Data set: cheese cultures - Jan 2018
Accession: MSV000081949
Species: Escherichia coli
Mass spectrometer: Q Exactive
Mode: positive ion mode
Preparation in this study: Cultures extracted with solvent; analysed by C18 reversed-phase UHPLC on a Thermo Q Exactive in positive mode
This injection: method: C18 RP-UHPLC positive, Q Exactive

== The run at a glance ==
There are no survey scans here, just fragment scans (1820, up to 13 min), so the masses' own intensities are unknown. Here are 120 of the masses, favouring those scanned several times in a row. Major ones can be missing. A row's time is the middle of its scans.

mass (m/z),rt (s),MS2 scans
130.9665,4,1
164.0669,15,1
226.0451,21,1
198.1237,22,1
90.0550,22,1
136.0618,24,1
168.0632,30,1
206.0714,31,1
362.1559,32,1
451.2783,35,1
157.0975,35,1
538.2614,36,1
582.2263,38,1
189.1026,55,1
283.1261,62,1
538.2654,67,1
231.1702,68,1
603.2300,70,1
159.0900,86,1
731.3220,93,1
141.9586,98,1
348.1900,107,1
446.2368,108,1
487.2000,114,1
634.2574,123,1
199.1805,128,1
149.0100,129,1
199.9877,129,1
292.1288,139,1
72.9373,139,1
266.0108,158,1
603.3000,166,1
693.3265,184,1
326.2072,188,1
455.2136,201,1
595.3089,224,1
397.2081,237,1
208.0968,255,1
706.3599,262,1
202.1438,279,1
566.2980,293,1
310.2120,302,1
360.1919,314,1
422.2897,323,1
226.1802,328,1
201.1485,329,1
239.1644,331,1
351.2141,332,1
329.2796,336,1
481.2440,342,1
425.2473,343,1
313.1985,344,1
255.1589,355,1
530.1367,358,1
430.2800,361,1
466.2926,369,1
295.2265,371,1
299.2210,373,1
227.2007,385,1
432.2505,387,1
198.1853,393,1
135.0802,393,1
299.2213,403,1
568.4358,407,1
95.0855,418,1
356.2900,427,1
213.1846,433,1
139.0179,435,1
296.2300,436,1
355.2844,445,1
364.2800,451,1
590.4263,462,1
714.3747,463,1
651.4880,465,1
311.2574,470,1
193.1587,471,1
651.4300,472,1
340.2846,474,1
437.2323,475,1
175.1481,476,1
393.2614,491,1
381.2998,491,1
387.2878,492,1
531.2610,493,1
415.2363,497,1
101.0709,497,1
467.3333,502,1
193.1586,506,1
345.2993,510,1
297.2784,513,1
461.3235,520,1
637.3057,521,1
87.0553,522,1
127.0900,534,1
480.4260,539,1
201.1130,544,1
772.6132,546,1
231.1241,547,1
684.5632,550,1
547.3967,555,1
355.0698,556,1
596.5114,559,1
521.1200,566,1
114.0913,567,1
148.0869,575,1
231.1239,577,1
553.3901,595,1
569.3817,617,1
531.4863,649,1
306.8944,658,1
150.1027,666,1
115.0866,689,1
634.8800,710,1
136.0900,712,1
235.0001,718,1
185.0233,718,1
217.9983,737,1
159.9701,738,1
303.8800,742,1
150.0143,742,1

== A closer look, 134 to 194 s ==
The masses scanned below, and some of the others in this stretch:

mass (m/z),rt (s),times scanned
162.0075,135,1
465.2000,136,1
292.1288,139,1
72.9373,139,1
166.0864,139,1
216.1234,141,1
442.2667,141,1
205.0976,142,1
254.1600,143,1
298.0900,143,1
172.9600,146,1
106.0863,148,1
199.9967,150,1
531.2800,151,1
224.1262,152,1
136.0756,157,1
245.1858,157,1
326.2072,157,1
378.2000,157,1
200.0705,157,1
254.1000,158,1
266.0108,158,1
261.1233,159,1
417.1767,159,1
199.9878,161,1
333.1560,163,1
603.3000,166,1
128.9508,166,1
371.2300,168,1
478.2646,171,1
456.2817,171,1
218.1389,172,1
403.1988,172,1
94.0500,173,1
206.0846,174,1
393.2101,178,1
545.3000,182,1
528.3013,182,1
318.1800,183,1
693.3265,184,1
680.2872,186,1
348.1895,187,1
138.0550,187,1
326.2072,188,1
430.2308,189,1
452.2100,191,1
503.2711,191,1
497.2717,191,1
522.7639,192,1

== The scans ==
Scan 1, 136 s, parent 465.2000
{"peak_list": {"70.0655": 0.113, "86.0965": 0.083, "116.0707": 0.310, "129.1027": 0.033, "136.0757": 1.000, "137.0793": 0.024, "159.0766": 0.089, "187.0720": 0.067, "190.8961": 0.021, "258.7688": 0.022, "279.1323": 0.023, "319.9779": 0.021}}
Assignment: Composition C21H29N4O8+; not identified further. (p = 1.00).
Peaks:
- m/z 187.0720 C7H11N2O4+
- m/z 159.0766 C6H11N2O3+
- m/z 136.0757 C8H10NO+
- m/z 116.0707 C5H10NO2+
- m/z 86.0965 C5H12N+
- m/z 70.0655 C4H8N+

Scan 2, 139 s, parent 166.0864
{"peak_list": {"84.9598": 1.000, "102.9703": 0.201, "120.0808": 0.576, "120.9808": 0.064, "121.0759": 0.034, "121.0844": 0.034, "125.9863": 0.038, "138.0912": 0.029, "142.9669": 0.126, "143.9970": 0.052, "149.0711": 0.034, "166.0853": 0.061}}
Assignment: Composition C9H12NO2+; not identified further. Much of the strong signal is not assigned to this ion.

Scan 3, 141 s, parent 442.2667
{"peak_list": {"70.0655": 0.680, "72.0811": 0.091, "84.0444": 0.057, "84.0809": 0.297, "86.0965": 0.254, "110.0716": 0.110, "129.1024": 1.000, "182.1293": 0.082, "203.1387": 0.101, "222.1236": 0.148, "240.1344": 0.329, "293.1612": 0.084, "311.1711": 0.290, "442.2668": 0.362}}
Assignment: Ion C20H36N5O6+, likely [M+H]+ of C20H35N5O6; structure open. (p = 0.83).
Peaks:
- m/z 442.2668 C20H36N5O6+ (precursor)
- m/z 311.1711 C14H23N4O4+
- m/z 293.1612 C14H21N4O3+
- m/z 240.1344 C11H18N3O3+
- m/z 222.1236 C11H16N3O2+
- m/z 203.1387 C9H19N2O3+
- m/z 182.1293 C9H16N3O+
- m/z 129.1024 C6H13N2O+
- m/z 110.0716 C5H8N3+
- m/z 86.0965 C5H12N+
- m/z 84.0809 C5H10N+
- m/z 84.0444 C4H6NO+
- m/z 72.0811 C4H10N+
- m/z 70.0655 C4H8N+

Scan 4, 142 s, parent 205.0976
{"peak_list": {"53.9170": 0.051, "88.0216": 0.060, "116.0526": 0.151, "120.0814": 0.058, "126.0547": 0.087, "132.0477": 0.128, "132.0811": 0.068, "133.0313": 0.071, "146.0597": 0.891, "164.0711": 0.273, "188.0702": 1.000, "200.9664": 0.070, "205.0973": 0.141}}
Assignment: Composition C11H13N2O2+; not identified further. (p = 0.99).
Peaks:
- m/z 205.0973 C11H13N2O2+ (precursor)
- m/z 188.0702 C11H10NO2+ (loss of NH3)
- m/z 164.0711 C9H10NO2+ (loss of C2H3N)
- m/z 146.0597 C9H8NO+ (loss of C2H5NO)
- m/z 132.0811 C9H10N+ (loss of C2H3NO2)
- m/z 126.0547 C6H8NO2+ (loss of C5H5N)
- m/z 120.0814 C8H10N+ (loss of C3H3NO2)

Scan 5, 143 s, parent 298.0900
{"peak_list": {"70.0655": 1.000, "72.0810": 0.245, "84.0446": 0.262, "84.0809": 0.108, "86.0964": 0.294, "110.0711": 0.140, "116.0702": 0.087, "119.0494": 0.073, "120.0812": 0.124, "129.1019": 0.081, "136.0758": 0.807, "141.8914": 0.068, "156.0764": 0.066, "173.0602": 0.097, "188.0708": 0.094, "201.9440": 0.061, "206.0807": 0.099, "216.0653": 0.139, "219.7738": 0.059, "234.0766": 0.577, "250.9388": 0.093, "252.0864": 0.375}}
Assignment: Low-mass fragments fit 156.0764 C6H10N3O2+, 136.0758 C8H10NO+, 120.0812 C8H10N+, 116.0702 C5H10NO2+, 110.0711 C5H8N3+, 86.0964 C5H12N+, 84.0809 C5H10N+, 84.0446 C4H6NO+, 72.0810 C4H10N+, 70.0655 C4H8N+. Often a marker: 136.0758 (tyrosine immonium), 86.0964 (leucine or isoleucine immonium), 84.0446 (glutamate or glutamine fragment); isomers are possible. Formula: undetermined. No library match.

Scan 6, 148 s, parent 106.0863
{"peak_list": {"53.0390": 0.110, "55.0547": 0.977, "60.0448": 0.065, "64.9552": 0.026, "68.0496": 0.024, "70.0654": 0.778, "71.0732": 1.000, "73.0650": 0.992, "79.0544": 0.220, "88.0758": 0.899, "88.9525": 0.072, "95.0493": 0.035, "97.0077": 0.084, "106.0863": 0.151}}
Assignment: Ion C4H12NO2+, likely [M+H]+ of C4H11NO2; structure open. (p = 0.99).
Peaks:
- m/z 106.0863 C4H12NO2+ (precursor)
- m/z 88.0758 C4H10NO+ (loss of H2O)
- m/z 70.0654 C4H8N+ (loss of 2 H2O)
- m/z 60.0448 C2H6NO+ (loss of C2H6O)
- m/z 53.0390 C4H5+ (loss of 2 H2O + NH3)
Candidates for C4H11NO2 [M+H]+, with the chance of each:
- 3-(hydroxyamino)butan-2-ol, CC(O)C(C)NO 19%
- 1-(hydroxyamino)-2-methylpropan-1-ol, CC(C)C(O)NO 9%
- something else 72%

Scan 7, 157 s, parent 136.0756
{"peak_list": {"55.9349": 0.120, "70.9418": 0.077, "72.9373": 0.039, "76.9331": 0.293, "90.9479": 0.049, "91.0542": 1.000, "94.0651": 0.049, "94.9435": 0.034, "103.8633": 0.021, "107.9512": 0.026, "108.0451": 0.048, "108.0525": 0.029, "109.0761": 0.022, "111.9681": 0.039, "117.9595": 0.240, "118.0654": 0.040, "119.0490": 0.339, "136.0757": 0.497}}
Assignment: Composition C8H10NO+; not identified further. (p = 1.00).
Peaks:
- m/z 136.0757 C8H10NO+ (precursor)
- m/z 119.0490 C8H7O+ (loss of NH3)
- m/z 108.0451 C6H6NO+ (loss of C2H4)
- m/z 94.0651 C6H8N+ (loss of C2H2O)
- m/z 91.0542 C7H7+ (loss of CH3NO)

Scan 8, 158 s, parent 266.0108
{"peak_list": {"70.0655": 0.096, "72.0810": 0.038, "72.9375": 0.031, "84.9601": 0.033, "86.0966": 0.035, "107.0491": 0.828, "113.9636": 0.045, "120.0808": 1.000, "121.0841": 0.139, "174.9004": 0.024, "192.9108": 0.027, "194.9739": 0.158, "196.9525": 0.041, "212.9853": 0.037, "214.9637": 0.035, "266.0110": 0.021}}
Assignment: Low-mass fragments fit 107.0491 C7H7O+. Formula: undetermined. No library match.

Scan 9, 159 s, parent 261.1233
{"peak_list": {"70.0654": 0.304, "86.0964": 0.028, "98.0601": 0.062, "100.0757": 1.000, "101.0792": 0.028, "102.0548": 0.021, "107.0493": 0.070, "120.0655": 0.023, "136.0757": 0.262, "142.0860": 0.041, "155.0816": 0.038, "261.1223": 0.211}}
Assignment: Composition C14H17N2O3+; not identified further. (p = 1.00). Likely class: Carboxylic acids and derivatives.
Peaks:
- m/z 261.1223 C14H17N2O3+ (precursor)
- m/z 142.0860 C7H12NO2+
- m/z 136.0757 C8H10NO+
- m/z 107.0493 C7H7O+
- m/z 100.0757 C5H10NO+
- m/z 98.0601 C5H8NO+
- m/z 70.0654 C4H8N+

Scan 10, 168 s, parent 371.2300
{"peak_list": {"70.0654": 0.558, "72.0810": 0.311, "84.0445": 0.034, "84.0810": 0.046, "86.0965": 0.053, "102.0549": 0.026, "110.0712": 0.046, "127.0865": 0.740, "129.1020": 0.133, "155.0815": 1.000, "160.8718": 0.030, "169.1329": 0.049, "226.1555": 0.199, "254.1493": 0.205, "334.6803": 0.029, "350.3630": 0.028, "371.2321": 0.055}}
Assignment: Ion C17H31N4O5+, likely [M+H]+ of C17H30N4O5; structure open. (p = 0.96). Likely class: Polypeptides.
Peaks:
- m/z 371.2321 C17H31N4O5+ (precursor)
- m/z 254.1493 C12H20N3O3+
- m/z 226.1555 C11H20N3O2+
- m/z 169.1329 C9H17N2O+
- m/z 155.0815 C7H11N2O2+
- m/z 129.1020 C6H13N2O+
- m/z 127.0865 C6H11N2O+
- m/z 110.0712 C5H8N3+
- m/z 86.0965 C5H12N+
- m/z 84.0810 C5H10N+
- m/z 72.0810 C4H10N+
- m/z 70.0654 C4H8N+
Candidates for C17H30N4O5 [M+H]+, with the chance of each:
- CC(C)C(NC(=O)C(NC(=O)C1CCCN1C(=O)CN)C(C)C)C(=O)O (in silico) 22%
- something else 78%

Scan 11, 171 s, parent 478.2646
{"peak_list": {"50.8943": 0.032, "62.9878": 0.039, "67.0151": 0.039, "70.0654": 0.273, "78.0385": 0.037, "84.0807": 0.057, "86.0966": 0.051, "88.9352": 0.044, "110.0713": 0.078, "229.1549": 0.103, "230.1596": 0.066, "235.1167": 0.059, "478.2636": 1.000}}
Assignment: Ion C21H37N5NaO6+, likely [M+Na]+ of C21H37N5O6; structure open. Another ion of the same compound would help confirm this. (p = 0.91).
Peaks:
- m/z 478.2636 C21H37N5NaO6+ (precursor)
- m/z 230.1596 C7H21N5NaO2+
- m/z 229.1549 C11H21N2O3+
- m/z 110.0713 C5H8N3+
- m/z 86.0966 C5H12N+
- m/z 84.0807 C5H10N+
- m/z 70.0654 C4H8N+
- m/z 67.0151 C2H4NaO+

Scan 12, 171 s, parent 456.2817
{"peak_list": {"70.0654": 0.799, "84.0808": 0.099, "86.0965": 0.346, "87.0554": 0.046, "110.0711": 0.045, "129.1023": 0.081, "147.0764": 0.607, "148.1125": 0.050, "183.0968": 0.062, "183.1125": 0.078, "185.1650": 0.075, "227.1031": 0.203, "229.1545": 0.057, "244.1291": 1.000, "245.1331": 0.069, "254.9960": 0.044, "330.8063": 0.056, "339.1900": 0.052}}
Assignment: Elutes with scan 11, and the two masses fit one molecule, C21H37N5O6, as [M+Na]+ there and [M+H]+ here. The ion is then C21H38N5O6+.
Peaks:
- m/z 244.1291 C10H18N3O4+
- m/z 229.1545 C11H21N2O3+
- m/z 227.1031 C10H15N2O4+
- m/z 185.1650 C10H21N2O+
- m/z 183.1125 C9H15N2O2+
- m/z 183.0968 C5H15N2O5+
- m/z 148.1125 C10H14N+
- m/z 147.0764 C5H11N2O3+
- m/z 129.1023 C6H13N2O+
- m/z 110.0711 C5H8N3+
- m/z 87.0554 C3H7N2O+
- m/z 86.0965 C5H12N+
- m/z 84.0808 C5H10N+
- m/z 70.0654 C4H8N+
Candidates for C21H37N5O6 [M+H]+, with the chance of each:
- CC(C)CC(N)C(=O)NC(C(=O)N1CCCC1C(=O)NC(CCC(N)=O)C(=O)O)C(C)C (in silico) 7%
- CCC(C)C(N)C(=O)NC(C(=O)N1CCCC1C(=O)NC(CCC(N)=O)C(=O)O)C(C)C (in silico) 4%
- something else 89%

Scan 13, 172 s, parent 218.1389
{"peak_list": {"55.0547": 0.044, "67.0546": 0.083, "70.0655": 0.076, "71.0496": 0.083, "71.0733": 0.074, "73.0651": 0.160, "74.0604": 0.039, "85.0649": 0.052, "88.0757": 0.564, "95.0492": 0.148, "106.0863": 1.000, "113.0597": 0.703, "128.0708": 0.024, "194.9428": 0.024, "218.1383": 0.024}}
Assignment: Composition C10H20NO4+; not identified further. (p = 1.00).
Peaks:
- m/z 218.1383 C10H20NO4+ (precursor)
- m/z 113.0597 C6H9O2+
- m/z 106.0863 C4H12NO2+
- m/z 95.0492 C6H7O+
- m/z 88.0757 C4H10NO+
- m/z 85.0649 C5H9O+
- m/z 73.0651 C4H9O+
- m/z 71.0496 C4H7O+
- m/z 70.0655 C4H8N+
- m/z 67.0546 C5H7+
- m/z 55.0547 C4H7+

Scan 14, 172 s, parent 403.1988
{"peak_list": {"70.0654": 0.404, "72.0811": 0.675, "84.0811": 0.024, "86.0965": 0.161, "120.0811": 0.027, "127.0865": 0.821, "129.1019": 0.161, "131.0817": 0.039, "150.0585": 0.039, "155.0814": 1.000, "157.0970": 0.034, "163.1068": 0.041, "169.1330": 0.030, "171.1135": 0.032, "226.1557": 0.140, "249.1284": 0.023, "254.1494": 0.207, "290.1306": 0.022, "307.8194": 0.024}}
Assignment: Ion C17H31N4O5S+, likely [M+H]+ of C17H30N4O5S; structure open. (p = 0.94). Likely class: Polypeptides.
Peaks:
- m/z 254.1494 C12H20N3O3+
- m/z 226.1557 C11H20N3O2+
- m/z 163.1068 C6H15N2O3+
- m/z 155.0814 C7H11N2O2+
- m/z 129.1019 C6H13N2O+
- m/z 127.0865 C6H11N2O+
- m/z 86.0965 C5H12N+
- m/z 72.0811 C4H10N+
- m/z 70.0654 C4H8N+
Candidates for C17H30N4O5S [M+H]+, with the chance of each:
- CSCCC(NC(=O)C(NC(=O)C1CCCN1C(=O)CN)C(C)C)C(=O)O (in silico) 20%
- something else 80%

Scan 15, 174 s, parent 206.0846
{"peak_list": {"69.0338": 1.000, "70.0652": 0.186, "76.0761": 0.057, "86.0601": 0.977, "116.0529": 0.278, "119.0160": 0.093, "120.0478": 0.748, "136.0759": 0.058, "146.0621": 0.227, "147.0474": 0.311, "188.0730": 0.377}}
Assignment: Ion C8H16NO3S+, likely [M+H]+ of C8H15NO3S; structure open. (p = 0.97).
Peaks:
- m/z 188.0730 C8H14NO2S+ (loss of H2O)
- m/z 147.0474 C6H11O2S+ (loss of C2H5NO)
- m/z 136.0759 C8H10NO+
- m/z 120.0478 C4H10NOS+ (loss of C4H6O2)
- m/z 119.0160 C4H7O2S+ (loss of C4H9NO)
- m/z 116.0529 C5H10NS+ (loss of C3H6O3)
- m/z 86.0601 C4H8NO+
- m/z 76.0761 C3H10NO+
- m/z 70.0652 C4H8N+
- m/z 69.0338 C4H5O+

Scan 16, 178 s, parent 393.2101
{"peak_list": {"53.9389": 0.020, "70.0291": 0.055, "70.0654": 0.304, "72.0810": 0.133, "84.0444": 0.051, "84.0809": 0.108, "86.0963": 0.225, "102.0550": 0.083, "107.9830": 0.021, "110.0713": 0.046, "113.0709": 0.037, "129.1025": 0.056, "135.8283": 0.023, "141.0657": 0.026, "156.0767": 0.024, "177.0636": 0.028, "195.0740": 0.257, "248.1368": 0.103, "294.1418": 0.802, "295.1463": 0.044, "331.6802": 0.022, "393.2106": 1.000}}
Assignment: Ion C17H30N4NaO5+, likely [M+Na]+ of C17H30N4O5; structure open. (p = 0.93).
Peaks:
- m/z 393.2106 C17H30N4NaO5+ (precursor)
- m/z 294.1418 C12H21N3NaO4+ (loss of C5H9NO)
- m/z 248.1368 C11H19N3NaO2+
- m/z 195.0740 C7H12N2NaO3+
- m/z 129.1025 C6H13N2O+
- m/z 113.0709 C5H9N2O+
- m/z 110.0713 C5H8N3+
- m/z 102.0550 C4H8NO2+
- m/z 86.0963 C5H12N+
- m/z 84.0809 C5H10N+
- m/z 84.0444 C4H6NO+
- m/z 72.0810 C4H10N+
- m/z 70.0654 C4H8N+
- m/z 70.0291 C3H4NO+
Candidates for C17H30N4O5 [M+Na]+, with the chance of each:
- CC(C)C(NC(=O)C(NC(=O)C1CCCN1C(=O)CN)C(C)C)C(=O)O (in silico) 6%
- CC(C)C(NC(=O)C(NC(=O)CNC(=O)C1CCCN1)C(C)C)C(=O)O (in silico) 6%
- CC(C)C(N)C(=O)N1CCCC1C(=O)NCC(=O)NC(C(=O)O)C(C)C 6%
- something else 82%

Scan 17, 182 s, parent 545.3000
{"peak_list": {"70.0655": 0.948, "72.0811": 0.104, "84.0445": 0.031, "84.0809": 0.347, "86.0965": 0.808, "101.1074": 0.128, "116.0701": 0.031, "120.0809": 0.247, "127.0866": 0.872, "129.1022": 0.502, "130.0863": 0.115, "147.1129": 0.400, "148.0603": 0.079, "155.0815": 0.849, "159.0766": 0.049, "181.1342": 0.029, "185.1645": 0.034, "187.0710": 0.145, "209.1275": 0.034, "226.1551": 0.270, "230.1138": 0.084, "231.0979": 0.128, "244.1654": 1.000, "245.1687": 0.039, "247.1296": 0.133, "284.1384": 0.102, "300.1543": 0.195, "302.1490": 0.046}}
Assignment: Low-mass fragments fit 155.0815 C7H11N2O2+, 147.1129 C6H15N2O2+, 130.0863 C6H12NO2+, 129.1022 C6H13N2O+, 127.0866 C6H11N2O+, 120.0809 C8H10N+, 101.1074 C5H13N2+, 86.0965 C5H12N+, 84.0809 C5H10N+, 72.0811 C4H10N+, 70.0655 C4H8N+. Often a marker: 120.0809 (phenylalanine immonium), 86.0965 (leucine or isoleucine immonium), 84.0809 (lysine or pipecolate immonium); isomers are possible. Formula candidates: C25H45N4O7S+, score 0.19. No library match.

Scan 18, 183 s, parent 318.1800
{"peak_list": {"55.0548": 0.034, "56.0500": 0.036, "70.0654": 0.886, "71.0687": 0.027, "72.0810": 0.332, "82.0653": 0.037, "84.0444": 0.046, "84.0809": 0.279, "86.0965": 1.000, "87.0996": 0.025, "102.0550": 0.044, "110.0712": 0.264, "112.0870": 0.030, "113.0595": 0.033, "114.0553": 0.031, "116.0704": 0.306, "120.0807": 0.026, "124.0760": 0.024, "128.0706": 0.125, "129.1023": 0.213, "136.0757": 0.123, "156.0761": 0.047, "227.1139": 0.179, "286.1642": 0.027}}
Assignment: Low-mass fragments fit 136.0757 C8H10NO+, 129.1023 C6H13N2O+, 128.0706 C6H10NO2+, 116.0704 C5H10NO2+, 110.0712 C5H8N3+, 86.0965 C5H12N+, 84.0809 C5H10N+, 72.0810 C4H10N+, 70.0654 C4H8N+. Often a marker: 110.0712 (histidine immonium), 86.0965 (leucine or isoleucine immonium), 84.0809 (lysine or pipecolate immonium); isomers are possible. Formula candidates: C17H24N3O3+, score 0.08. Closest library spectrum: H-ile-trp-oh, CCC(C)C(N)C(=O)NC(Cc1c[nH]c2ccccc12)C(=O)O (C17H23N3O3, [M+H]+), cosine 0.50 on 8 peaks; too weak to name it.

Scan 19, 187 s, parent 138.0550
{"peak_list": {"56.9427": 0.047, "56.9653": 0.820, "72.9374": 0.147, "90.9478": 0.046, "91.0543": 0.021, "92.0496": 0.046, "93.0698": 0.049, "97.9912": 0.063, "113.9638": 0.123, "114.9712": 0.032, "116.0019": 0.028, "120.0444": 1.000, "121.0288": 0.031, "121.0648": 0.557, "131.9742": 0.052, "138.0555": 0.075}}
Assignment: Composition C7H8NO2+; not identified further. Much of the strong signal is not assigned to this ion.

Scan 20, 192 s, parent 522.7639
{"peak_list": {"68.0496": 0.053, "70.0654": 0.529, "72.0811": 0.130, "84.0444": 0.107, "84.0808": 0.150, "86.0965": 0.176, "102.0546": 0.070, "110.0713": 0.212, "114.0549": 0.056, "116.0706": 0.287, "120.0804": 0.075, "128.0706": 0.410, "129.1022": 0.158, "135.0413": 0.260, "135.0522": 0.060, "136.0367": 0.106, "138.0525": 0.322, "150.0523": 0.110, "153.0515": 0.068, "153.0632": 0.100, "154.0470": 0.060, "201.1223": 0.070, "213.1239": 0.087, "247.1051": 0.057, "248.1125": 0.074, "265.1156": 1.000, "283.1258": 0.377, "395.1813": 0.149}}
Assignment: Low-mass fragments fit 129.1022 C6H13N2O+, 128.0706 C6H10NO2+, 120.0804 C8H10N+, 116.0706 C5H10NO2+, 114.0549 C5H8NO2+, 110.0713 C5H8N3+, 102.0546 C4H8NO2+, 86.0965 C5H12N+, 84.0808 C5H10N+, 84.0444 C4H6NO+, 72.0811 C4H10N+, 70.0654 C4H8N+, 68.0496 C4H6N+. Often a marker: 110.0713 (histidine immonium), 86.0965 (leucine or isoleucine immonium), 84.0808 (lysine or pipecolate immonium); isomers are possible. Formula: undetermined. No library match.

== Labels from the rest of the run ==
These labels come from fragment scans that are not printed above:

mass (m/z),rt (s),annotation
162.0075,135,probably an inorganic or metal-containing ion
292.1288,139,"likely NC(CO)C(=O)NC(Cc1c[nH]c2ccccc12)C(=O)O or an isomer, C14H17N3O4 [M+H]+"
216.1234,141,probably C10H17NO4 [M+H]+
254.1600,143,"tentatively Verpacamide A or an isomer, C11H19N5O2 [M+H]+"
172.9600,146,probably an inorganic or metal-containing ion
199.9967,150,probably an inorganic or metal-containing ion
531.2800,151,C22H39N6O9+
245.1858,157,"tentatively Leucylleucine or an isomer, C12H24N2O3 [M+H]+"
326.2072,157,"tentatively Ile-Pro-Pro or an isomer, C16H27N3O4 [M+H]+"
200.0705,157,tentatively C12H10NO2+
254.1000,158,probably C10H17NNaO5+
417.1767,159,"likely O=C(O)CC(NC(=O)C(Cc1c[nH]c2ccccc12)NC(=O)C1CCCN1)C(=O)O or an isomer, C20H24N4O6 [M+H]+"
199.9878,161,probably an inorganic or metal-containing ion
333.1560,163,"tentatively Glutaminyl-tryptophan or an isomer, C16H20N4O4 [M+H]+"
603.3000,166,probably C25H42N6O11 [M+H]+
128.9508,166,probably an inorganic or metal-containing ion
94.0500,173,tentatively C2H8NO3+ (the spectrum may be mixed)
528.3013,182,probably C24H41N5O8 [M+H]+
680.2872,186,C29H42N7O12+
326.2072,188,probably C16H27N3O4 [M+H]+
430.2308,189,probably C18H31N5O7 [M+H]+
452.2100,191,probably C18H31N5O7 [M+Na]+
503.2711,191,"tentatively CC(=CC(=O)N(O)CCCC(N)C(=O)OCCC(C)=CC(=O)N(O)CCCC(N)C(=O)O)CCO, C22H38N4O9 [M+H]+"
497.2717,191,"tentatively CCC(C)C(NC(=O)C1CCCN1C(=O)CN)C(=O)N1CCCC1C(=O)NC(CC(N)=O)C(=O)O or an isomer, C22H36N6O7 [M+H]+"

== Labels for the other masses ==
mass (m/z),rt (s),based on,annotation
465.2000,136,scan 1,C21H29N4O8+
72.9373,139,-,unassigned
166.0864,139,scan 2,probably C9H12NO2+ (the spectrum may be mixed)
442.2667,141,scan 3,probably C20H35N5O6 [M+H]+
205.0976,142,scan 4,C11H13N2O2+
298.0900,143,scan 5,unassigned
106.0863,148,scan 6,probably C4H11NO2 [M+H]+
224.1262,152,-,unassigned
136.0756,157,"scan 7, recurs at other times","C8H10NO+ (perhaps background, or a peak's tail)"
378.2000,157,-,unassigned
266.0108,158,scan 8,unassigned
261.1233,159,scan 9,C14H17N2O3+
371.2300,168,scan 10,probably C17H30N4O5 [M+H]+
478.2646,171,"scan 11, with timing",probably [M+Na]+ of the molecule that gives 456.2817 (C21H37N5O6)
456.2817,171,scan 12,probably C21H37N5O6 [M+H]+
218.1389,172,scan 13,C10H20NO4+
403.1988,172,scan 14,probably C17H30N4O5S [M+H]+
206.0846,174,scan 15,probably C8H15NO3S [M+H]+
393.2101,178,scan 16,probably C17H30N4O5 [M+Na]+
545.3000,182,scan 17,unassigned
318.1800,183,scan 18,unassigned
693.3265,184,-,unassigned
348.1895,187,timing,probably [M+Na]+ of the molecule that gives 326.2072 (C16H27N3O4)
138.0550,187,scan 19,probably C7H8NO2+ (the spectrum may be mixed)
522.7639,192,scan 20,unassigned

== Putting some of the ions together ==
- At 171 s, 2 masses probably come from one molecule, C21H37N5O6: 456.2817 [M+H]+ and 478.2646 [M+Na]+.
- At 188 s, 2 masses probably come from one molecule, C16H27N3O4: 326.2072 [M+H]+ and 348.1895 [M+Na]+.